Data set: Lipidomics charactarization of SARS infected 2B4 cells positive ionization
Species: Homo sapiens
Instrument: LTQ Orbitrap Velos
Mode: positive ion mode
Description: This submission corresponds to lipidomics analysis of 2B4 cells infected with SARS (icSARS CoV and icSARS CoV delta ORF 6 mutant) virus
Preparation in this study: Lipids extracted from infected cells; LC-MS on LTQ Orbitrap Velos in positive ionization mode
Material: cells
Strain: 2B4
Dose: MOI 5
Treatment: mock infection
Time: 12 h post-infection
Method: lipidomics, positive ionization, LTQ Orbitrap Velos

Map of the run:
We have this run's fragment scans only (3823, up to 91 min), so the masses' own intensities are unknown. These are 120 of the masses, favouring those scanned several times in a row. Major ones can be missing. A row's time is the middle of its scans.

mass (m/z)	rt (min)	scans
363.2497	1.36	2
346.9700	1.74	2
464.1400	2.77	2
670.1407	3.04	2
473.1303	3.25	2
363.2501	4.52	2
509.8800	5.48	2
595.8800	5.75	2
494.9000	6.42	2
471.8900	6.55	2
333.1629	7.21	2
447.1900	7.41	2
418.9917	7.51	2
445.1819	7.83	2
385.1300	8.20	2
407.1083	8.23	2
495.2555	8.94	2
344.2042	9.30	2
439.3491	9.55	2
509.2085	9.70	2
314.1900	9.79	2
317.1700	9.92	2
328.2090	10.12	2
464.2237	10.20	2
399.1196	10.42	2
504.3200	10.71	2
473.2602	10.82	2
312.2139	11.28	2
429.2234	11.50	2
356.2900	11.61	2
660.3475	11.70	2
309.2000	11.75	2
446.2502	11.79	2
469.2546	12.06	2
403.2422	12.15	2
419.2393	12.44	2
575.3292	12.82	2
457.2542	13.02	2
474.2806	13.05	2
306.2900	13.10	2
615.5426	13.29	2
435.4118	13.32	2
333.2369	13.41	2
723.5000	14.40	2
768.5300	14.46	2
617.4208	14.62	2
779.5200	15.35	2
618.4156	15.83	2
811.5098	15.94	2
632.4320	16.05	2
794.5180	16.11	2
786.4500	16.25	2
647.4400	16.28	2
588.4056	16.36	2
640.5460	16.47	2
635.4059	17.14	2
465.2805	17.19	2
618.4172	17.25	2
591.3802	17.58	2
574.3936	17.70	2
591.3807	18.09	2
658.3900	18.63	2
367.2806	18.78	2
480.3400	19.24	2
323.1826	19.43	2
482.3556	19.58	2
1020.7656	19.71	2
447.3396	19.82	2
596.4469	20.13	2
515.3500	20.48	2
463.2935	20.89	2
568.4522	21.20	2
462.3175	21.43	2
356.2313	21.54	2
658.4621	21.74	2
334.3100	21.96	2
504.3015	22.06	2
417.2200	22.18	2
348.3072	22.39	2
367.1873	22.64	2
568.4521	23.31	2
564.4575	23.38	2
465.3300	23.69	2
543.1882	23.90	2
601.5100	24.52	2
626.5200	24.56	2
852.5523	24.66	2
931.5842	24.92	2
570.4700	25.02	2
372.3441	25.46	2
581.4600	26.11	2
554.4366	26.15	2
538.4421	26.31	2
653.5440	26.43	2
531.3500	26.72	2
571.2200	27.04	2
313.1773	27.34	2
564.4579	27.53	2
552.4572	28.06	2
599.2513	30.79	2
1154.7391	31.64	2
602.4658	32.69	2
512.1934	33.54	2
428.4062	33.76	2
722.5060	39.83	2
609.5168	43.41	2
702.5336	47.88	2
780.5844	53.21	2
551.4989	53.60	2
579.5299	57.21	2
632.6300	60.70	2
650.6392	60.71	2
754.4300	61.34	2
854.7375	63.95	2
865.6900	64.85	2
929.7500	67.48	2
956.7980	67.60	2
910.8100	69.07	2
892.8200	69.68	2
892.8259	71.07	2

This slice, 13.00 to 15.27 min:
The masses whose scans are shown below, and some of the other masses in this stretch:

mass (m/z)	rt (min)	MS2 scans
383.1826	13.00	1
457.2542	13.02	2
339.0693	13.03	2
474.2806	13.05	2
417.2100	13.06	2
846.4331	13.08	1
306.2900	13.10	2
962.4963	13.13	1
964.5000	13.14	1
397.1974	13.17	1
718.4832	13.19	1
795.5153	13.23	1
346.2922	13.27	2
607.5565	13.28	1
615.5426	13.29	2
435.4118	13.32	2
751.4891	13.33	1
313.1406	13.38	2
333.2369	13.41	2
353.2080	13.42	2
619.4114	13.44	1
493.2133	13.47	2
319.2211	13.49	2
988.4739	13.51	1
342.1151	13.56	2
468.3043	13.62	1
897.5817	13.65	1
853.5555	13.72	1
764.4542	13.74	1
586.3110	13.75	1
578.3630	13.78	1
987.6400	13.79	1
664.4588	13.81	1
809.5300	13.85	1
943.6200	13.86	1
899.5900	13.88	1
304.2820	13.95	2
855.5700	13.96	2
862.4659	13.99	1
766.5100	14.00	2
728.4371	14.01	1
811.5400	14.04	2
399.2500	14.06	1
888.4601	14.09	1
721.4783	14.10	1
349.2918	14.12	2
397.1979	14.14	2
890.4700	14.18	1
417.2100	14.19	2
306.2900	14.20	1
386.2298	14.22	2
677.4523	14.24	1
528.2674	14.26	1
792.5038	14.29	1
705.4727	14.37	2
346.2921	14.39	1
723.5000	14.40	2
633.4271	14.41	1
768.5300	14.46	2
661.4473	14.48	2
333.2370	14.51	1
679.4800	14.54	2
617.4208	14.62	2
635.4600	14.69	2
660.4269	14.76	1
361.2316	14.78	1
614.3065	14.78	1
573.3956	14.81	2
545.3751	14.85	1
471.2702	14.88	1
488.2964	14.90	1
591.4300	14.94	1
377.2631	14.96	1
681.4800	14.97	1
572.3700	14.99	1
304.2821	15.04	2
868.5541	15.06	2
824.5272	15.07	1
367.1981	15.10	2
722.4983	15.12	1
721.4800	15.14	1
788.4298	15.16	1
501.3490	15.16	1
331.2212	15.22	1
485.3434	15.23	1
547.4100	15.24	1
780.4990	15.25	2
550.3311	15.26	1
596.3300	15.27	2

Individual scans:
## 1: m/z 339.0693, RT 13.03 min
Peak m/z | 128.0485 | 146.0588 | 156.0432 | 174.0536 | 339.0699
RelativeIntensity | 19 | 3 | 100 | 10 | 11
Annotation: [M+H]+ of C16H10N4O5; best candidate, uncertain: 1-[(2,4-dinitrophenyl)diazenyl]naphthalen-2-ol, O=[N+]([O-])c1ccc(N=Nc2c(O)ccc3ccccc23)c([N+](=O)[O-])c1. Confidence 0.63. Likely class: Naphthalenes.
Annotated peaks: m/z 128.0485 C9H6N+; m/z 156.0432 C10H6NO+ loss of C6H5N3O4; m/z 174.0536 C10H8NO2+ loss of C6H3N3O3; m/z 339.0699 C16H11N4O5+ (precursor)
Chance of each structure for C16H10N4O5 [M+H]+: 1-[(2,4-dinitrophenyl)diazenyl]naphthalen-2-ol, O=[N+]([O-])c1ccc(N=Nc2c(O)ccc3ccccc23)c([N+](=O)[O-])c1 (0.63); 2-[(2,4-dinitrophenyl)diazenyl]naphthalen-1-ol, O=[N+]([O-])c1ccc(N=Nc2ccc3ccccc3c2O)c([N+](=O)[O-])c1 (0.04); 1-[(2,6-dinitrophenyl)diazenyl]naphthalen-2-ol, O=[N+]([O-])c1cccc([N+](=O)[O-])c1N=Nc1c(O)ccc2ccccc12 (0.04); something else (0.29)

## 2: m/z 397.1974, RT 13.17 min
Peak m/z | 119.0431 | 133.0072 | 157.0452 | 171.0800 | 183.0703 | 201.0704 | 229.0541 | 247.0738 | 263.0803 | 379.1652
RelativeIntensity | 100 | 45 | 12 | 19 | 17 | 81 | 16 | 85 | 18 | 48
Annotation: Tentative composition C24H29O5+. A better scan would help confirm this. Some main peaks are unassigned, so the spectrum may be mixed.

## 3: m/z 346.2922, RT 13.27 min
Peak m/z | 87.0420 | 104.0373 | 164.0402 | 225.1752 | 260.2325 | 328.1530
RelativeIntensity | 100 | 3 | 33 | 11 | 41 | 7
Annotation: Tentative composition C19H40NO4+. Some main peaks are unassigned, so the spectrum may be mixed.

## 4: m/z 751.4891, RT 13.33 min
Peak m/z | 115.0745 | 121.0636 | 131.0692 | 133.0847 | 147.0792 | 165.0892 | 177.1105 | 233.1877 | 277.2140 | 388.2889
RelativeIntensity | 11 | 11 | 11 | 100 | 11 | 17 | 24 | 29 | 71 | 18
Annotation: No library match. Formula: undetermined. Fragments with one fitting formula: 133.0847 C6H13O3+, 131.0692 C6H11O3+, 115.0745 C6H11O2+.

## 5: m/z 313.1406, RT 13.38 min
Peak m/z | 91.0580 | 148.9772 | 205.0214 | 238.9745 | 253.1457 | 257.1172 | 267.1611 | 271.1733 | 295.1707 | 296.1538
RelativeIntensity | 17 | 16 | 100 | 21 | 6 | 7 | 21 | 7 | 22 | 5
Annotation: The ion is C19H21O4+. A better scan would help confirm this. Some main peaks are unassigned, so the spectrum may be mixed.

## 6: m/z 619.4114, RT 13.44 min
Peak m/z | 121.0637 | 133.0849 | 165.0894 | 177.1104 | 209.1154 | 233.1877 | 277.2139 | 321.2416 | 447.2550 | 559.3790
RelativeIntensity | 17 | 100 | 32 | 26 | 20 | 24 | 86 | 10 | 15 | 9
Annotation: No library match. Tentative formulas, best first: C31H59N2O10+ 0.41. Fragments with one fitting formula: 133.0849 C6H13O3+, 121.0637 C8H9O+.

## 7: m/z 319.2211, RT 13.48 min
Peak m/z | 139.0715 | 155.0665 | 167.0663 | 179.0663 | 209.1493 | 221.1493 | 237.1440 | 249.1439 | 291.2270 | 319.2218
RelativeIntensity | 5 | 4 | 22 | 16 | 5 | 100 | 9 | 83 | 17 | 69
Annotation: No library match. Tentative formulas, best first: C18H32NaO3+ 0.10. Precursor loses CO to 291.2270.

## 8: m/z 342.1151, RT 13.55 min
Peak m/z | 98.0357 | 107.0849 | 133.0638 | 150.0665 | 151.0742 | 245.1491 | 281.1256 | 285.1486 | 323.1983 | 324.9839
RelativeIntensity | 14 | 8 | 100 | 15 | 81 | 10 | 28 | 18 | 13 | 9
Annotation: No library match. Tentative formulas, best first: C15H20NO8+ 0.31; C16H24NO3S2+ 0.09. Fragments with one fitting formula: 107.0849 C8H11+.

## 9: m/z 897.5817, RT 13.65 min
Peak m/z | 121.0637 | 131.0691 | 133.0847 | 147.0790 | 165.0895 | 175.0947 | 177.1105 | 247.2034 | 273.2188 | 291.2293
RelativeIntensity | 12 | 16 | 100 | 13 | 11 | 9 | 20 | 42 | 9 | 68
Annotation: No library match. Formula: undetermined. Fragments with one fitting formula: 133.0847 C6H13O3+, 131.0691 C6H11O3+, 121.0637 C8H9O+.

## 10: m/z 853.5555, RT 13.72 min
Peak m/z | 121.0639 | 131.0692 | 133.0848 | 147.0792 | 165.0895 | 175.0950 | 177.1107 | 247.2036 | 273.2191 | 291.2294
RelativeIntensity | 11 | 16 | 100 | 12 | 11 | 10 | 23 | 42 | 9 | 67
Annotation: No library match. Formula: undetermined. Fragments with one fitting formula: 133.0848 C6H13O3+, 131.0692 C6H11O3+, 121.0639 C8H9O+.

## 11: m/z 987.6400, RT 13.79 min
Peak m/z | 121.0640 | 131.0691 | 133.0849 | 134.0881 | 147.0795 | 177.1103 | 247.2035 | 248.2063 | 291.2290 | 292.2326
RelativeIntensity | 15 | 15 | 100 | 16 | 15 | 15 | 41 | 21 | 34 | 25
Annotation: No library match. Formula: undetermined. Fragments with one fitting formula: 133.0849 C6H13O3+, 131.0691 C6H11O3+, 121.0640 C8H9O+.

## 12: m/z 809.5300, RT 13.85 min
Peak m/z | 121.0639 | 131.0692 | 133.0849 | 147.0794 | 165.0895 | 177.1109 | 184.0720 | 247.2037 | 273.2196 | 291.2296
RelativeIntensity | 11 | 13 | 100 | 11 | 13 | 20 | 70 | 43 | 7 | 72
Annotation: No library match. Formula: undetermined. Fragments with one fitting formula: 133.0849 C6H13O3+, 131.0692 C6H11O3+, 121.0639 C8H9O+.

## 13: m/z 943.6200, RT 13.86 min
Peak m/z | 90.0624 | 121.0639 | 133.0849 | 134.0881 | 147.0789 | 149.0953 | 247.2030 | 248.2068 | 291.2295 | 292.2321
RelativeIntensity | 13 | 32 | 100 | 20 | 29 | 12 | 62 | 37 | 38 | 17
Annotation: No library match. Formula: undetermined. Fragments with one fitting formula: 149.0953 C10H13O+, 133.0849 C6H13O3+, 121.0639 C8H9O+.

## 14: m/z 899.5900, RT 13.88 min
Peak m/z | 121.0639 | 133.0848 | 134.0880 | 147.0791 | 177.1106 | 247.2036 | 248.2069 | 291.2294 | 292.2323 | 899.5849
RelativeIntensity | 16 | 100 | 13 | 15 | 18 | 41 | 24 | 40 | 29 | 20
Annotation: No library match. Formula: undetermined. Fragments with one fitting formula: 133.0848 C6H13O3+, 121.0639 C8H9O+.

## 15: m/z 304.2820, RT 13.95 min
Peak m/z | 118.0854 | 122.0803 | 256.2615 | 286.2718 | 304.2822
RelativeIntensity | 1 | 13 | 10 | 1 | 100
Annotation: [M+H]+ of C17H37NO3; a weak lead is N,N-bis(2-hydroxyethyl)tridecan-1-amine oxide, CCCCCCCCCCCCC[N+]([O-])(CCO)CCO or something close to it. Confidence 0.52. Likely class: Organonitrogen compounds.
Annotated peaks: m/z 118.0854 C5H12NO2+ loss of C12H26O; m/z 122.0803 C4H12NO3+ loss of C13H26; m/z 256.2615 C16H34NO+ loss of CH4O2; m/z 286.2718 C17H36NO2+ loss of H2O; m/z 304.2822 C17H38NO3+ (precursor)
Chance of each structure for C17H37NO3 [M+H]+: N,N-bis(2-hydroxyethyl)tridecan-1-amine oxide, CCCCCCCCCCCCC[N+]([O-])(CCO)CCO (0.39); something else (0.61)

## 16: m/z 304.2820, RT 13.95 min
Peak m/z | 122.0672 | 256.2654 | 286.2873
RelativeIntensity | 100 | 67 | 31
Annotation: Tentative composition C17H38NO3+. A better scan would help confirm this.

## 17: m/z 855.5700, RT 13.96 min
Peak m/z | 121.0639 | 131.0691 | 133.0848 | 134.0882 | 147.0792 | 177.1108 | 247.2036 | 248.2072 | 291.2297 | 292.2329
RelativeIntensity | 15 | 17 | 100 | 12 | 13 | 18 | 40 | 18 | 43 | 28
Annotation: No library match. Formula: undetermined. Fragments with one fitting formula: 133.0848 C6H13O3+, 131.0691 C6H11O3+, 121.0639 C8H9O+.

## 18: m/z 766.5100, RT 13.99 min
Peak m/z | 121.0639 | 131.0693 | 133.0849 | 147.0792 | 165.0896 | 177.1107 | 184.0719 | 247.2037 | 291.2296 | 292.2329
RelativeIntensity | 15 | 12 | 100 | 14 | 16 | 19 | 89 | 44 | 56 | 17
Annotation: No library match. Formula: undetermined. Fragments with one fitting formula: 133.0849 C6H13O3+, 131.0693 C6H11O3+, 121.0639 C8H9O+.

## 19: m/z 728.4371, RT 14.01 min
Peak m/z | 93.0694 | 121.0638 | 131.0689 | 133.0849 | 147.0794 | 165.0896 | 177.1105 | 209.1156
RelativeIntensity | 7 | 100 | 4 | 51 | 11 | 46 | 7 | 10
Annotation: [M+NH4]+ of C34H62O15; best candidate, uncertain: OCCOCCOCCOCCOCCOCCOCCOCCOCCOCCOCCOCCOCCOCCOc1ccccc1. Confidence 0.61. Likely class: Phenol ethers.
Annotated peaks: m/z 93.0694 C7H9+; m/z 121.0638 C8H9O+; m/z 131.0689 C6H11O3+; m/z 133.0849 C6H13O3+; m/z 147.0794 C10H11O+; m/z 165.0896 C10H13O2+; m/z 177.1105 C8H17O4+; m/z 209.1156 C12H17O3+
Chance of each structure for C34H62O15 [M+NH4]+: OCCOCCOCCOCCOCCOCCOCCOCCOCCOCCOCCOCCOCCOCCOc1ccccc1 (0.61); something else (0.39)

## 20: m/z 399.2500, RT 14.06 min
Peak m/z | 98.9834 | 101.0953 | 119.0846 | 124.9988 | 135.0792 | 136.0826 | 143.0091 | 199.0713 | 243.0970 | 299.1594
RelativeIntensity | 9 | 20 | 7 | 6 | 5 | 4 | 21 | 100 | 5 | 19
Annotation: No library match. Formula: undetermined. Fragments with one fitting formula: 119.0846 C9H11+, 101.0953 C6H13O+.

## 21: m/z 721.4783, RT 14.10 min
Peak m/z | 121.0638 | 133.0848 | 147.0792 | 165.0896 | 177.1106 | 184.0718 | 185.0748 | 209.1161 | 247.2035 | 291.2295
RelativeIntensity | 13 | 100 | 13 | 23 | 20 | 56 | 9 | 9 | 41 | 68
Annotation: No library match. Tentative formulas, best first: C48H65O5+ 0.17. Fragments with one fitting formula: 133.0848 C6H13O3+, 121.0638 C8H9O+.

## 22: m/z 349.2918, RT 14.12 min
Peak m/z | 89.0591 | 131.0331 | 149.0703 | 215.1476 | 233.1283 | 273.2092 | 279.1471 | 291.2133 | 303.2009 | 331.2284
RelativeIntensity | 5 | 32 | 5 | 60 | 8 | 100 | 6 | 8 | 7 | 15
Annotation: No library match. Formula: undetermined. Fragments with one fitting formula: 131.0331 C5H7O4+, 89.0591 C4H9O2+.

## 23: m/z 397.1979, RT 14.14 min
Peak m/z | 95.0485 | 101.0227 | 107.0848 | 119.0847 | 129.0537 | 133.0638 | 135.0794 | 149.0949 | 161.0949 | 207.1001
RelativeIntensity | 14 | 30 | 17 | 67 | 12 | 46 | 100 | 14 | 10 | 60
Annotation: Tentative composition C24H29O5+. Confidence 0.58.
Annotated peaks: m/z 95.0485 C6H7O+; m/z 101.0227 C4H5O3+; m/z 107.0848 C8H11+; m/z 119.0847 C9H11+; m/z 129.0537 C6H9O3+; m/z 133.0638 C9H9O+; m/z 135.0794 C9H11O+; m/z 149.0949 C10H13O+; m/z 161.0949 C11H13O+; m/z 207.1001 C12H15O3+ loss of C12H14O2
Chance of each structure for C24H30O6 [M+H-H2O]+: Dimethyldibenzylidene sorbitol, Cc1ccc(C2OC3COC(c4ccc(C)c(C)c4)OC3C(C(O)CO)O2)cc1C (0.10); Cc1cc(C)cc(C2OC3COC(c4cc(C)cc(C)c4)OC3C(C(O)CO)O2)c1 (0.03); something else (0.87)

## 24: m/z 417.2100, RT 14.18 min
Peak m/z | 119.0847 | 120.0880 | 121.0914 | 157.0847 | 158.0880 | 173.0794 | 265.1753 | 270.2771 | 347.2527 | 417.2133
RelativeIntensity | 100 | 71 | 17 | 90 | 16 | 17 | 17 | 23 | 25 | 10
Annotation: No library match. Formula: undetermined. Fragments with one fitting formula: 157.0847 C8H13O3+, 119.0847 C9H11+.

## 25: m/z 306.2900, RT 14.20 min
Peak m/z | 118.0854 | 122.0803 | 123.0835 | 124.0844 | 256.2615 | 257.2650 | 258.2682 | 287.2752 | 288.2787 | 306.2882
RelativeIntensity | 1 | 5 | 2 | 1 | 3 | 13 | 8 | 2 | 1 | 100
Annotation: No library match. Formula: undetermined. Precursor loses H2O to 288.2787.

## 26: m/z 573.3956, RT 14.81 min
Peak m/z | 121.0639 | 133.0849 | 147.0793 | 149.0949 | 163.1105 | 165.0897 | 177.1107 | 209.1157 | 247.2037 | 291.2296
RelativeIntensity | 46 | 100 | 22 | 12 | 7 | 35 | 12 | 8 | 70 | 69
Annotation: [M+H]+ of C31H56O9; best candidate, uncertain: CCCCCCCCCc1ccc(OCCOCCOCCOCCOCCOCCOCCOCCO)cc1. Confidence 0.54. Likely class: Phenol ethers.
Annotated peaks: m/z 121.0639 C8H9O+; m/z 147.0793 C10H11O+; m/z 149.0949 C10H13O+; m/z 163.1105 C11H15O+; m/z 165.0897 C10H13O2+; m/z 209.1157 C12H17O3+; m/z 247.2037 C17H27O+; m/z 291.2296 C19H31O2+
Chance of each structure for C31H56O9 [M+H]+: CCCCCCCCCc1ccc(OCCOCCOCCOCCOCCOCCOCCOCCO)cc1 (0.54); CCCCCCC(C)(C)c1ccc(OCCOCCOCCOCCOCCOCCOCCOCCO)cc1 (0.03); CCC(C)CCC(CC)c1ccc(OCCOCCOCCOCCOCCOCCOCCOCCO)cc1 (0.03); something else (0.40)

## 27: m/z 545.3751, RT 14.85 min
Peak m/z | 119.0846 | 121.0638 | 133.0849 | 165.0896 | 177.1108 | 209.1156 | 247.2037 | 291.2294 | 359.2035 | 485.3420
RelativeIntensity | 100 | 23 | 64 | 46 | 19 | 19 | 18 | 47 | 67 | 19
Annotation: Ion C28H53N2O8+, likely [M+NH4]+ of C28H49NO8; structure open. Confidence 0.90.
Annotated peaks: m/z 119.0846 C9H11+; m/z 121.0638 C8H9O+; m/z 165.0896 C10H13O2+; m/z 209.1156 C12H17O3+; m/z 247.2037 C17H27O+; m/z 291.2294 C19H31O2+; m/z 359.2035 C18H31O7+ loss of C10H22N2O; m/z 485.3420 C27H49O7+ loss of CH4N2O
Chance of each structure for C28H49NO8 [M+NH4]+: CCCCCCCCCc1ccc(OCCOCCOCCOCCOCCOCCOC(N)=O)cc1 (in silico) (0.16); something else (0.84)

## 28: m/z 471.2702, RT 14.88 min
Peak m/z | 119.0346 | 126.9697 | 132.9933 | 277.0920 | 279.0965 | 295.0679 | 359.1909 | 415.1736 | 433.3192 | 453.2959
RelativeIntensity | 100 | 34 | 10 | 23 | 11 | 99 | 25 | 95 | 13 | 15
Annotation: Tentative composition C28H39O6+. A better scan would help confirm this. Some main peaks are unassigned, so the spectrum may be mixed.

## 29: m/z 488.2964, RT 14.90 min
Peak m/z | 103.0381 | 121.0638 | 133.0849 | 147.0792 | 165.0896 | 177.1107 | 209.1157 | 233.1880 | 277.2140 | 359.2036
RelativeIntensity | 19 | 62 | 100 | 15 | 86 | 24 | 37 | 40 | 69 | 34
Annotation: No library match. Tentative formulas, best first: C28H42NO6+ 0.80. Under C28H42NO6+: assigned ions: 277.2140 C18H29O2+, 233.1880 C16H25O+, 209.1157 C12H17O3+, 165.0896 C10H13O2+, 147.0792 C10H11O+, 121.0638 C8H9O+, 103.0381 C4H7O3+.

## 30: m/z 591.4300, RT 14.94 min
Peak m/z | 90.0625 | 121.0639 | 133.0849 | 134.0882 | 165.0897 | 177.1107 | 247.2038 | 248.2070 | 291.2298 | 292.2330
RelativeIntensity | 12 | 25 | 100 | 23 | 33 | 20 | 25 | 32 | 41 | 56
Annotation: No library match. Formula: undetermined. Fragments with one fitting formula: 133.0849 C6H13O3+, 121.0639 C8H9O+.

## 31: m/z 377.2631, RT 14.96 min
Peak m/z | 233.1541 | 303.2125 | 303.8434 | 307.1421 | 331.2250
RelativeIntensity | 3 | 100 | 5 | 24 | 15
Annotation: Tentative composition C21H38NaO4+. A better scan would help confirm this. Some main peaks are unassigned, so the spectrum may be mixed.

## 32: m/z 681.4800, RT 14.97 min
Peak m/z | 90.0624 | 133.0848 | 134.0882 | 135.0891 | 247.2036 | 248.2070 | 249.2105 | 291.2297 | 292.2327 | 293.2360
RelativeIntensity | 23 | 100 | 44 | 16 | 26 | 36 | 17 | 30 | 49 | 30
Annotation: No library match. Formula: undetermined. Fragments with one fitting formula: 133.0848 C6H13O3+.

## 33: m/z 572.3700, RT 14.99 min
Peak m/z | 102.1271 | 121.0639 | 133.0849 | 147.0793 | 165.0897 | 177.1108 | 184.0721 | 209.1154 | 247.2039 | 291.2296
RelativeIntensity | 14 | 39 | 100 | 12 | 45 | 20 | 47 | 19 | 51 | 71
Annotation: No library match. Tentative formulas, best first: C37H50NO4+ 0.20. Fragments with one fitting formula: 133.0849 C6H13O3+, 121.0639 C8H9O+, 102.1271 C6H16N+.

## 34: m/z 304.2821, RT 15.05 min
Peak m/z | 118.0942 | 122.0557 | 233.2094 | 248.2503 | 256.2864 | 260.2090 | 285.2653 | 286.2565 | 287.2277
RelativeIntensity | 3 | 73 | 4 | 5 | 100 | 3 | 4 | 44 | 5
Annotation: The ion is C17H38NO3+. A better scan would help confirm this.

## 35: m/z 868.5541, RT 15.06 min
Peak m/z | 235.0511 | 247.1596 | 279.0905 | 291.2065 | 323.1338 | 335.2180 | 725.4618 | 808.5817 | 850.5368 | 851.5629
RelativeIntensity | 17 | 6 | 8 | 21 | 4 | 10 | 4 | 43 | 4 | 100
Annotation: The ion is C43H82NO16+. A better scan would help confirm this.

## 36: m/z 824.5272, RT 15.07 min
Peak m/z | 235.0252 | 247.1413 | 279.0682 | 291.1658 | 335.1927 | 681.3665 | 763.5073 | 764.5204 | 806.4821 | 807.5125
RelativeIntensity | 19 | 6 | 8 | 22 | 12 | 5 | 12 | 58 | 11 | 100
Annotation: Tentative composition C41H78NO15+. A better scan would help confirm this.

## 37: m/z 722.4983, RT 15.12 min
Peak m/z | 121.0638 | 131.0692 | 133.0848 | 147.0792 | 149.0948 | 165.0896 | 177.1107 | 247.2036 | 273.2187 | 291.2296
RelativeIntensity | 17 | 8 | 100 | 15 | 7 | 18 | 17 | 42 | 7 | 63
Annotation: [M+NH4]+ of C37H68O12; a weak lead is CCCCCCCCCc1ccc(OCCOCCOCCOCCOCCOCCOCCOCCOCCOCCOCCO)cc1 or something close to it. Confidence 0.53. Likely class: Phenol ethers.
Annotated peaks: m/z 121.0638 C8H9O+; m/z 131.0692 C6H11O3+; m/z 133.0848 C6H13O3+; m/z 147.0792 C10H11O+; m/z 149.0948 C10H13O+; m/z 165.0896 C10H13O2+; m/z 177.1107 C8H17O4+; m/z 247.2036 C17H27O+; m/z 273.2187 C19H29O+; m/z 291.2296 C19H31O2+
Chance of each structure for C37H68O12 [M+NH4]+: CCCCCCCCCc1ccc(OCCOCCOCCOCCOCCOCCOCCOCCOCCOCCOCCO)cc1 (0.39); CCCCCCC(C)(C)c1ccc(OCCOCCOCCOCCOCCOCCOCCOCCOCCOCCOCCO)cc1 (0.05); CCC(C)CCC(CC)c1ccc(OCCOCCOCCOCCOCCOCCOCCOCCOCCOCCOCCO)cc1 (0.05); CCCCCC(C)(CC)c1ccc(OCCOCCOCCOCCOCCOCCOCCOCCOCCOCCOCCO)cc1 (0.04); something else (0.47)

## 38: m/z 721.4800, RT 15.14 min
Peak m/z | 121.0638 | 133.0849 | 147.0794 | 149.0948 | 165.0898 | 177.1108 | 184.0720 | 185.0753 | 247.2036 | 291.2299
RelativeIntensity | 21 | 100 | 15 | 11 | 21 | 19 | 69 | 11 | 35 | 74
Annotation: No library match. Formula: undetermined. Fragments with one fitting formula: 149.0948 C10H13O+, 133.0849 C6H13O3+, 121.0638 C8H9O+.

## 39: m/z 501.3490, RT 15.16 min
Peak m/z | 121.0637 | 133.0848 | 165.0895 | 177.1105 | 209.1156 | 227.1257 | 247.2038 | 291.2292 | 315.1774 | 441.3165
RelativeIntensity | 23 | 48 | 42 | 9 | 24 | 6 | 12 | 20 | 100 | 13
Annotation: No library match. Formula: undetermined. Fragments with one fitting formula: 133.0848 C6H13O3+, 121.0637 C8H9O+.

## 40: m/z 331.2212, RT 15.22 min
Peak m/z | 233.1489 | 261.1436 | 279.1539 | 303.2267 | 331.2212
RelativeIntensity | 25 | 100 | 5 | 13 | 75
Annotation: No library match. Tentative formulas, best first: C19H32NaO3+ 0.34. Precursor loses CO to 303.2267.

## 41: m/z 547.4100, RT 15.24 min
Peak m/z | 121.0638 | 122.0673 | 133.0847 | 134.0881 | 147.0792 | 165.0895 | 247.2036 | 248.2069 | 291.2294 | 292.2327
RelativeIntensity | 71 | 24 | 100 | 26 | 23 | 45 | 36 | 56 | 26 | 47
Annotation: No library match. Tentative formulas, best first: C29H59N2O5S+ 0.10. Fragments with one fitting formula: 133.0847 C6H13O3+, 121.0638 C8H9O+.

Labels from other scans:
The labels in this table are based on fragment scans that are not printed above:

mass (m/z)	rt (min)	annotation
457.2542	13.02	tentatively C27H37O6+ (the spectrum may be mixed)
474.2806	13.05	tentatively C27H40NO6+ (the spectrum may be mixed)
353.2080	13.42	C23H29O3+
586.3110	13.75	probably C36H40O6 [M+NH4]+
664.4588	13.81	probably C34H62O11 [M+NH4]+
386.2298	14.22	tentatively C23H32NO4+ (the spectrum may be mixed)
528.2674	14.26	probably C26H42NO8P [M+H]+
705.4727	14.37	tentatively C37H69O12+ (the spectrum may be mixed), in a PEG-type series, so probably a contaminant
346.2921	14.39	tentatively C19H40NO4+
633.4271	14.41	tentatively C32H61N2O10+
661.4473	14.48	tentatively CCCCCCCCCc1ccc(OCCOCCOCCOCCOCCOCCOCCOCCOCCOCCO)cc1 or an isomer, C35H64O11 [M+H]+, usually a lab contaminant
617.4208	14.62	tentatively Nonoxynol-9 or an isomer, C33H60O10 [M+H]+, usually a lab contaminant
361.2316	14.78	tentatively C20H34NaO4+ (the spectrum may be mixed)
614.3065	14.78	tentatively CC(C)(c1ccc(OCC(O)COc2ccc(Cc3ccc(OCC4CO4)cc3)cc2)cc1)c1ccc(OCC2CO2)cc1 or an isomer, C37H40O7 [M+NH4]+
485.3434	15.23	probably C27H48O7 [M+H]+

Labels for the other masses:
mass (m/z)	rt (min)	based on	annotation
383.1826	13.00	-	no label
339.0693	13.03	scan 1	tentatively 1-[(2,4-dinitrophenyl)diazenyl]naphthalen-2-ol, C16H10N4O5 [M+H]+
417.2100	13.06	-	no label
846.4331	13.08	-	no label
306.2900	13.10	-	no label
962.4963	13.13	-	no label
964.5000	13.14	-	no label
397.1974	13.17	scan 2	tentatively C24H29O5+ (the spectrum may be mixed)
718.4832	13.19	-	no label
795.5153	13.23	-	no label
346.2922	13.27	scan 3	tentatively C19H40NO4+ (the spectrum may be mixed)
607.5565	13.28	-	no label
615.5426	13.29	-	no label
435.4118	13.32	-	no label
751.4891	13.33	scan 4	no label
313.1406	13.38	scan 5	probably C19H21O4+ (the spectrum may be mixed)
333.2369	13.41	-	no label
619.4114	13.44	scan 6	no label
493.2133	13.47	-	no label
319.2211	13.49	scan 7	no label
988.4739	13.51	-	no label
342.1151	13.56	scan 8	no label
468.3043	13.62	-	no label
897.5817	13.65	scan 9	no label
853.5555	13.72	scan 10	no label
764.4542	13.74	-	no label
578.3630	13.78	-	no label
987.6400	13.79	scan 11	no label
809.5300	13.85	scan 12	no label
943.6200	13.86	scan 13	no label
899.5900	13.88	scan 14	no label
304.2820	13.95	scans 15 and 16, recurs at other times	tentatively N,N-bis(2-hydroxyethyl)tridecan-1-amine oxide or an isomer, C17H37NO3 [M+H]+, usually a lab contaminant (perhaps background, or a peak's tail)
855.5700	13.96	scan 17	no label
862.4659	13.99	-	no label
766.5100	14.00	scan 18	no label
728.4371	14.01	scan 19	tentatively OCCOCCOCCOCCOCCOCCOCCOCCOCCOCCOCCOCCOCCOCCOc1ccccc1, C34H62O15 [M+NH4]+, usually a lab contaminant
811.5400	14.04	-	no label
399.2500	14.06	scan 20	no label
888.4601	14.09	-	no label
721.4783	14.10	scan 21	no label
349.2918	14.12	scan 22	no label
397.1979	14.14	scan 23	tentatively C24H29O5+
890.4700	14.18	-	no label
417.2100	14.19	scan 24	no label
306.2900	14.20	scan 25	no label
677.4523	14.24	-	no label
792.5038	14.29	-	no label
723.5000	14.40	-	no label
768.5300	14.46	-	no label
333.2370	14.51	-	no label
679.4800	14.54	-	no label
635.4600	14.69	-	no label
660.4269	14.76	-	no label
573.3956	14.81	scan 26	tentatively CCCCCCCCCc1ccc(OCCOCCOCCOCCOCCOCCOCCOCCO)cc1, C31H56O9 [M+H]+, usually a lab contaminant
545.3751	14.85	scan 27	probably C28H49NO8 [M+NH4]+
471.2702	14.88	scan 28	tentatively C28H39O6+ (the spectrum may be mixed)
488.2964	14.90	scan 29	no label
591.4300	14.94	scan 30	no label
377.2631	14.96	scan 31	tentatively C21H38NaO4+ (the spectrum may be mixed)
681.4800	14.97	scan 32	no label
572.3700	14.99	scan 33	no label
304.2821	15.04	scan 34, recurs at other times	probably C17H38NO3+ (perhaps background, or a peak's tail)
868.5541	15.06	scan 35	probably C43H82NO16+
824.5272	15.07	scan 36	tentatively C41H78NO15+
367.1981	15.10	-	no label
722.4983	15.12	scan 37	tentatively CCCCCCCCCc1ccc(OCCOCCOCCOCCOCCOCCOCCOCCOCCOCCOCCO)cc1 or an isomer, C37H68O12 [M+NH4]+, usually a lab contaminant
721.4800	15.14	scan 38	no label
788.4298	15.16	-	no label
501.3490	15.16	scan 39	no label
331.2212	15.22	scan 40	no label
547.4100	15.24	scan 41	no label
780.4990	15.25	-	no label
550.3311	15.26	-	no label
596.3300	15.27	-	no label